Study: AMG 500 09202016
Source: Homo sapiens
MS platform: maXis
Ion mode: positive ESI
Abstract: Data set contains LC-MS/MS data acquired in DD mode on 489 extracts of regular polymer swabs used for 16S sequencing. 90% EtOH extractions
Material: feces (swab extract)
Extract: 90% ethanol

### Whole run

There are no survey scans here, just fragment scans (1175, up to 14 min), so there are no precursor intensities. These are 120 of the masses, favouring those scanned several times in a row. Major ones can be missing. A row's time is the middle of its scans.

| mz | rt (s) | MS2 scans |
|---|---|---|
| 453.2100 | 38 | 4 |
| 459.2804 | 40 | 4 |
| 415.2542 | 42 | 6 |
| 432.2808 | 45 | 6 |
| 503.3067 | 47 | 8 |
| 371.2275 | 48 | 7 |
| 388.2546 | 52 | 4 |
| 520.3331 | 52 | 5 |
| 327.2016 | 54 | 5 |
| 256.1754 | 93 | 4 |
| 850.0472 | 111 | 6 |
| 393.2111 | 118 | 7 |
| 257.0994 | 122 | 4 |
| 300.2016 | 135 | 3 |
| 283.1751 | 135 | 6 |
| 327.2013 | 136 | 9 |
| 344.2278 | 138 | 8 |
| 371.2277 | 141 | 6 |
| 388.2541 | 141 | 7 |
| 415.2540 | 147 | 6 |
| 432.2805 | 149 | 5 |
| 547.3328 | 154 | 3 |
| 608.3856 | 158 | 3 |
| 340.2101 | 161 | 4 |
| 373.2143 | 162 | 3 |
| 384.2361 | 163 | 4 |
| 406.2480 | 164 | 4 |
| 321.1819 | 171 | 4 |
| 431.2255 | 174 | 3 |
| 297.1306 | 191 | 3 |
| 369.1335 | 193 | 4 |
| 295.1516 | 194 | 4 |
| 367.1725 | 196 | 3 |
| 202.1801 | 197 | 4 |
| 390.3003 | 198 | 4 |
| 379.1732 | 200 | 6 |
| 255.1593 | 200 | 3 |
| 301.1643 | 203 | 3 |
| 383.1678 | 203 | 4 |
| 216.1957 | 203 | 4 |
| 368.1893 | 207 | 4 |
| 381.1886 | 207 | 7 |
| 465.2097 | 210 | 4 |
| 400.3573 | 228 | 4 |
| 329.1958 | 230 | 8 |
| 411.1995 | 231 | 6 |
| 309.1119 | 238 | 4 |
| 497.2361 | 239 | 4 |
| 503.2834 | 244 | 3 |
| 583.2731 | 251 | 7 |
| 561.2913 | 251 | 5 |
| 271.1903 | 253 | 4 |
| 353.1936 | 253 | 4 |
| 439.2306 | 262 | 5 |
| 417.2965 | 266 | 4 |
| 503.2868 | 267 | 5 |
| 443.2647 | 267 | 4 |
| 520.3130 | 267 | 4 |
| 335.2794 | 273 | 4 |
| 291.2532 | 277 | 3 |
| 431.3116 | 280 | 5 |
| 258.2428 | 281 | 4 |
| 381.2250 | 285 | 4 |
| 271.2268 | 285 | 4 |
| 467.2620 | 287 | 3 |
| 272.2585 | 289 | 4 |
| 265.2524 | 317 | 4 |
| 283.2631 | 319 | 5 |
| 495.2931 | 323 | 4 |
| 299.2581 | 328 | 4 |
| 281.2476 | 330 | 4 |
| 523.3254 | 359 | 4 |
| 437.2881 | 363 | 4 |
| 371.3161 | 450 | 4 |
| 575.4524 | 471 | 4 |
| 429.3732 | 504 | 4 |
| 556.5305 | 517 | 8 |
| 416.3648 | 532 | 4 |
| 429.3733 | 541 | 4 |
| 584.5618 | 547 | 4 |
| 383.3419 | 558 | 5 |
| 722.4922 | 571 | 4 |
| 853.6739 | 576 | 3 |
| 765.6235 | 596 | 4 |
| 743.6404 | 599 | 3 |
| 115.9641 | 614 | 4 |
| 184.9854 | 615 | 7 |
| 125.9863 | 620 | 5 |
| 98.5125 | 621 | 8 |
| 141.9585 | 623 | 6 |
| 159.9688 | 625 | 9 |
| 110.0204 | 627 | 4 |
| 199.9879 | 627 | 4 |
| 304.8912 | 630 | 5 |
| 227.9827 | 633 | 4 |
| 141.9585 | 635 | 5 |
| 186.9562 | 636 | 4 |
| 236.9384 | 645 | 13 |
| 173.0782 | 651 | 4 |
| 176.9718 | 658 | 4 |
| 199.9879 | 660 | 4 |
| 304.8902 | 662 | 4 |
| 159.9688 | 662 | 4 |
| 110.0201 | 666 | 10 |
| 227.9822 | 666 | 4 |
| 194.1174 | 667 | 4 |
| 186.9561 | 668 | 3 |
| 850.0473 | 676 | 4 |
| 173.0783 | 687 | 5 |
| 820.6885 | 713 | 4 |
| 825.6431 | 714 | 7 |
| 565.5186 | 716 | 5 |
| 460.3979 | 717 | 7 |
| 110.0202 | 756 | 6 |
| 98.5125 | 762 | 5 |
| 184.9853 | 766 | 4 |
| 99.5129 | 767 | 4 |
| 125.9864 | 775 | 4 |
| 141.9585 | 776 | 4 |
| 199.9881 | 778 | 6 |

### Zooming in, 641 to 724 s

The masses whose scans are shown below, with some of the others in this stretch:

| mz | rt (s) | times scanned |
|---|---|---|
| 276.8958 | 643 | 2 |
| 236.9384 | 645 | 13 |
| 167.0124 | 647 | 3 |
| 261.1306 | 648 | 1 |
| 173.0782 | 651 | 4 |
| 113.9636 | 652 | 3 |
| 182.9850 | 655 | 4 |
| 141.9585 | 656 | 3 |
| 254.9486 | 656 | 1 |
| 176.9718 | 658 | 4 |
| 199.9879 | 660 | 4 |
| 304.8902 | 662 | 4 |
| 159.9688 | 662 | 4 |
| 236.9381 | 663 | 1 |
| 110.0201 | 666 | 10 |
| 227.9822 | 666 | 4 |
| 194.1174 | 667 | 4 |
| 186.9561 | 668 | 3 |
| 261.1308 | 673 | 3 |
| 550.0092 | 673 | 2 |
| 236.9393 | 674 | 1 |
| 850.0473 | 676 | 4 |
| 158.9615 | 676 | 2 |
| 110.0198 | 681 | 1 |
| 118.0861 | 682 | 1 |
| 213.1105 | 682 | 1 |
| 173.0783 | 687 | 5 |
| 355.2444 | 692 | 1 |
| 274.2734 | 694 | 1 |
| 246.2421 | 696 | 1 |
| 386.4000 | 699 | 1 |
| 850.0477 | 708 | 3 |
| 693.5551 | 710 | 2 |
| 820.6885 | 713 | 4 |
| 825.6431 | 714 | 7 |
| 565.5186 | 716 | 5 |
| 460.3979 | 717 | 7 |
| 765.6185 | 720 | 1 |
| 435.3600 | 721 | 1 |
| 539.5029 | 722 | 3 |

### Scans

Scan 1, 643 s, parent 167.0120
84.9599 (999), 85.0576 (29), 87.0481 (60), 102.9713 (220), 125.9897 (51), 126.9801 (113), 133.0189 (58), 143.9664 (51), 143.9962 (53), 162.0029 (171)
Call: Likely inorganic or metal-containing ion.

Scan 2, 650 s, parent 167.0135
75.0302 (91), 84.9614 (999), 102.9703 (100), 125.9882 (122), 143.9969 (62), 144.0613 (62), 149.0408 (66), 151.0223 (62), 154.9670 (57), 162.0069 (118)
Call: Likely inorganic or metal-containing ion.

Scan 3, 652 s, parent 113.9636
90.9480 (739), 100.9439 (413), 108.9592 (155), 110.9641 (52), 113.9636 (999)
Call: Likely iron adduct ion: FeC2H4NO+.

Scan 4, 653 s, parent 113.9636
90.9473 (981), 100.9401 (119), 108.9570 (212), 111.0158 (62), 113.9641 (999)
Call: Likely iron adduct ion: FeC2H4NO+.

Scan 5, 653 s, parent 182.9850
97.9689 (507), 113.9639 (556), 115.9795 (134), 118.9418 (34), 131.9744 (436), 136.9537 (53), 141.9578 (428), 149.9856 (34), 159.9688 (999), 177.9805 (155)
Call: Likely inorganic or metal-containing ion.

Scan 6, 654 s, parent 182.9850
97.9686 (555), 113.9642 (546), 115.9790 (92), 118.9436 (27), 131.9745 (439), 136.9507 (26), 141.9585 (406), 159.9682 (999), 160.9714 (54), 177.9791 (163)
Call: Likely inorganic or metal-containing ion.

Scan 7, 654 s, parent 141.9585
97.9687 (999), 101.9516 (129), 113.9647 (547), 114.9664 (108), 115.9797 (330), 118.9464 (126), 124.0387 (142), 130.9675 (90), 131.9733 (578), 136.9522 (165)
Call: Likely inorganic or metal-containing ion.

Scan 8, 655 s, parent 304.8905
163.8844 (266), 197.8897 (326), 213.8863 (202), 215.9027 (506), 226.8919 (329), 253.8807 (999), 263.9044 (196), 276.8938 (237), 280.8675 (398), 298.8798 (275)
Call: Likely inorganic or metal-containing ion.

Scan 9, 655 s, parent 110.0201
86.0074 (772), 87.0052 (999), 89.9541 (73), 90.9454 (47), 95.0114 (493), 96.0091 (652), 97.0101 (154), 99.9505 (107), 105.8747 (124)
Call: Likely inorganic or metal-containing ion. A better scan would help confirm this.

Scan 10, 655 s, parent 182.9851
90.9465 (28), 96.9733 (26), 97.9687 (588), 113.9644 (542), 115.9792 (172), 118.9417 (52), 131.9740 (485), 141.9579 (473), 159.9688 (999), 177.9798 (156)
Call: Likely inorganic or metal-containing ion.

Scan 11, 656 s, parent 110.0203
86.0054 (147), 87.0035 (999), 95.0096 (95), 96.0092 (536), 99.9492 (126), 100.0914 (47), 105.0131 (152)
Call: Likely inorganic or metal-containing ion. A better scan would help confirm this.

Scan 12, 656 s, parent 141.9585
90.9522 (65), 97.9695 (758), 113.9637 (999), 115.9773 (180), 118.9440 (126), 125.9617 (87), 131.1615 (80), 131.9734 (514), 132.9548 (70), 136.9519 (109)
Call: Likely inorganic or metal-containing ion.

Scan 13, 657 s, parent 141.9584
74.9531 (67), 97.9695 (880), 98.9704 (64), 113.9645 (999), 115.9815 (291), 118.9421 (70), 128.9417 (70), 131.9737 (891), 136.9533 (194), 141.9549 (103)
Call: Likely inorganic or metal-containing ion.

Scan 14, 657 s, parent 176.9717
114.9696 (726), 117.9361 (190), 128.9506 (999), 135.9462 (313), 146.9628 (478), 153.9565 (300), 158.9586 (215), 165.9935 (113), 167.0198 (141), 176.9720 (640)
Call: Likely inorganic or metal-containing ion.

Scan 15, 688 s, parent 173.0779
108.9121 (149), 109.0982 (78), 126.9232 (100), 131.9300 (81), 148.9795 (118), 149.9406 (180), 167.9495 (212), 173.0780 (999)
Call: Likely inorganic or metal-containing ion. A better scan would help confirm this.

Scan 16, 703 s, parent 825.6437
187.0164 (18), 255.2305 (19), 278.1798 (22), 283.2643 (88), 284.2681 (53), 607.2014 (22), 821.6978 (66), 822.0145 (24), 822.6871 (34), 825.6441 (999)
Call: No confident formula. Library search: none.

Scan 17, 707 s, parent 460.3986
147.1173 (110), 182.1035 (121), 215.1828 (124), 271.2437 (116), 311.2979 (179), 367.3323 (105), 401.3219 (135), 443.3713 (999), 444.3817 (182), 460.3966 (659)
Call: Mass differences fit NH3 to 443.3713. Small ions: 147.1173 C11H15+. No confident formula. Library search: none.

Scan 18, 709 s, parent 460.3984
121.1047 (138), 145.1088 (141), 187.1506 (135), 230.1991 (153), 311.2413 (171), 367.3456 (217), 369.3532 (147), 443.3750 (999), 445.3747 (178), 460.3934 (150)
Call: Ion formula probably C26H54NO5+. A better scan would help confirm this.

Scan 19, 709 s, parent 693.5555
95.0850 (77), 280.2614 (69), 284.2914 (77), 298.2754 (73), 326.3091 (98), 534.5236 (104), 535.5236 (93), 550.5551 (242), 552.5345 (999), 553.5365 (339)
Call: A weak lead: PE-Cer 35:0;O3, C37H77N2O7P, [M+H]+. A better scan would help confirm this.
Peaks:
95.0850 C7H11+
534.5236 C35H68NO2+
550.5551 C36H72NO2+
552.5345 C35H70NO3+

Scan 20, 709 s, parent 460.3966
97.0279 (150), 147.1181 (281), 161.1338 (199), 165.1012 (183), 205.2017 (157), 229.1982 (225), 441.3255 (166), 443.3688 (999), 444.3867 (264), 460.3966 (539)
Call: Ion formula probably C30H54NS+. A better scan would help confirm this.

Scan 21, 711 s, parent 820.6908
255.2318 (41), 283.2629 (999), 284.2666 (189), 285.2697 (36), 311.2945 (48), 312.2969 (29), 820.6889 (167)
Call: Ion formula probably C46H94NO10+.
Structure candidates for C46H90O10 [M+NH4]+, most likely first:
CCCCCCCCCCCCCCCC(=O)OCCOCCOCCOCCOCCOCCOCCOC(=O)CCCCCCCCCCCCCCC (0.41)
not listed (0.59)
Peaks:
255.2318 C16H31O2+
283.2629 C18H35O2+
311.2945 C20H39O2+
820.6889 precursor

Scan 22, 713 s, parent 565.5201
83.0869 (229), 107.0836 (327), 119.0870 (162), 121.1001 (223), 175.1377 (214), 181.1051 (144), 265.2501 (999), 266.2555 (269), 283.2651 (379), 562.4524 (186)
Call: No confident formula. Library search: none.

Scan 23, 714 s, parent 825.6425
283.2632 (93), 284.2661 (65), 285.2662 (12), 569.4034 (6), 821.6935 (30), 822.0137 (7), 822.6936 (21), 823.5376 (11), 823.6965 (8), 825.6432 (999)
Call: Ion formula probably C46H90NaO10+.

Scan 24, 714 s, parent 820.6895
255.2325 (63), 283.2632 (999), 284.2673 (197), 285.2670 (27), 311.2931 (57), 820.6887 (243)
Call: Ion formula probably C46H94NO10+.
Structure candidates for C46H90O10 [M+NH4]+, most likely first:
CCCCCCCCCCCCCCCC(=O)OCCOCCOCCOCCOCCOCCOCCOC(=O)CCCCCCCCCCCCCCC (0.41)
not listed (0.59)
Peaks:
255.2325 C16H31O2+
283.2632 C18H35O2+
820.6887 precursor

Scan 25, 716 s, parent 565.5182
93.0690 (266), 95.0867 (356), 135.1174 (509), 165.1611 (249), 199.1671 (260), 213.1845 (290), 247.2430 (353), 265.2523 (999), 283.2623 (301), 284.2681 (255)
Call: Ion formula probably C36H69O4+.

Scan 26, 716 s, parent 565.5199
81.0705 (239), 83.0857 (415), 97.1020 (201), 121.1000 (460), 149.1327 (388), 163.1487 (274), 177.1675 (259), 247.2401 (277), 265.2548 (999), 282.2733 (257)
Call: Ion formula C36H69O4+; adduct and structure open.

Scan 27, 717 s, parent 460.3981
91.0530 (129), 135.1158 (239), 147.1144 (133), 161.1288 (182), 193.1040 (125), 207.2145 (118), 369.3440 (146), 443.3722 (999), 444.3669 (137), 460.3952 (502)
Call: Ion formula probably C30H54NS+. A better scan would help confirm this.
Structure candidates for C30H53NS [M+H]+, most likely first:
CC(C)CCCC(C)C1CCC2C3CCC4CC5(CCC4(C)C3CCC12C)NCCCS5 (0.10)
CC(C)CCCC(C)C1CCC2C3CC=C4CC(SCCCN)CCC4(C)C3CCC12C (in silico) (0.04)
not listed (0.86)
Peaks:
193.1040 C12H17S+
443.3722 C30H51S+
444.3669 C29H50NS+
460.3952 precursor

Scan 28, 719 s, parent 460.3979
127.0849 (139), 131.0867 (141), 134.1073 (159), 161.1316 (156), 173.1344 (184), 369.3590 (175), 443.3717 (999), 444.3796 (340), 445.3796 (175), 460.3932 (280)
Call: Ion formula probably C30H54NS+. A better scan would help confirm this.

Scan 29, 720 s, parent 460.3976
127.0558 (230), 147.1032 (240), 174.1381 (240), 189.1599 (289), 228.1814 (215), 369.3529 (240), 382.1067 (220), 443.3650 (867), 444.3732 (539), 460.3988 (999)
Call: Ion formula probably C30H54NS+. A better scan would help confirm this. Some main peaks are unassigned, so the spectrum may be mixed.

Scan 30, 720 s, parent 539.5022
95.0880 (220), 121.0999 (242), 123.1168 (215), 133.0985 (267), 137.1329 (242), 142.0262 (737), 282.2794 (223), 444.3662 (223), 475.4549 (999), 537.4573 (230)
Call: Ion formula probably C34H67O4+. A better scan would help confirm this. Some main peaks are unassigned, so the spectrum may be mixed.

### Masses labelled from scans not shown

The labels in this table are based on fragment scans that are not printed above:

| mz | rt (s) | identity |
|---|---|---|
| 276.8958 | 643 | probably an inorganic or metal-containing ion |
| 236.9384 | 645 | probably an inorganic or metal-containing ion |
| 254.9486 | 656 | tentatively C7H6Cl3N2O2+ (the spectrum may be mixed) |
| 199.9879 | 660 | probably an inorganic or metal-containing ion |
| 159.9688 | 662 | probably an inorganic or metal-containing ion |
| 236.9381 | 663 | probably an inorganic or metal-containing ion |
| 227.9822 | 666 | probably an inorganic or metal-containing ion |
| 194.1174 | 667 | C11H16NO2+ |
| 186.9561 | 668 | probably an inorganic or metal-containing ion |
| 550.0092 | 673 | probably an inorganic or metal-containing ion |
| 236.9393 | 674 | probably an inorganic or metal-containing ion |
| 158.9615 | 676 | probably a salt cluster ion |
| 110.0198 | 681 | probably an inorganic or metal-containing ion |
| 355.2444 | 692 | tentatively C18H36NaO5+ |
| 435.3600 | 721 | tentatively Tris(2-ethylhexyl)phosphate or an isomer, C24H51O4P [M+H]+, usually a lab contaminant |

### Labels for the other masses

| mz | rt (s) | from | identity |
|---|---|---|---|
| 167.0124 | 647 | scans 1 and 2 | probably an inorganic or metal-containing ion |
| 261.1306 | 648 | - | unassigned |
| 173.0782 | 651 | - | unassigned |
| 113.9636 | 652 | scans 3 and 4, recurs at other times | probably an iron adduct ion (perhaps background, or a peak's tail) |
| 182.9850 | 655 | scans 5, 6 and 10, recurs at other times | probably an inorganic or metal-containing ion (perhaps background, or a peak's tail) |
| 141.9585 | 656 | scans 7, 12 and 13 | probably an inorganic or metal-containing ion |
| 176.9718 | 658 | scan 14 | probably an inorganic or metal-containing ion |
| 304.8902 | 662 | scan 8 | probably an inorganic or metal-containing ion |
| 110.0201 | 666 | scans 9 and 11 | probably an inorganic or metal-containing ion |
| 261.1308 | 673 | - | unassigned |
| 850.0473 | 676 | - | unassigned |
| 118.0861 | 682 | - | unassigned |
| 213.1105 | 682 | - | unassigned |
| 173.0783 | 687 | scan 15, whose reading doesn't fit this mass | unassigned |
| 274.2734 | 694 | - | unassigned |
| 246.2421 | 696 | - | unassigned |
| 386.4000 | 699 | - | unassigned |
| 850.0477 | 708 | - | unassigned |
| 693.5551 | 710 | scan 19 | tentatively PE-Cer 35:0;O3, C37H77N2O7P [M+H]+ |
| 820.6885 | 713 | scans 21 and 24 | tentatively C46H94NO10+ |
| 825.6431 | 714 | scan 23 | tentatively C46H90NaO10+ |
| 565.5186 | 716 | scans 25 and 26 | tentatively C36H69O4+ |
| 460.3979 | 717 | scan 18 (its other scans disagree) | tentatively C26H54NO5+ |
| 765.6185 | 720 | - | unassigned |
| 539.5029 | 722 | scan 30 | tentatively C34H67O4+ (the spectrum may be mixed) |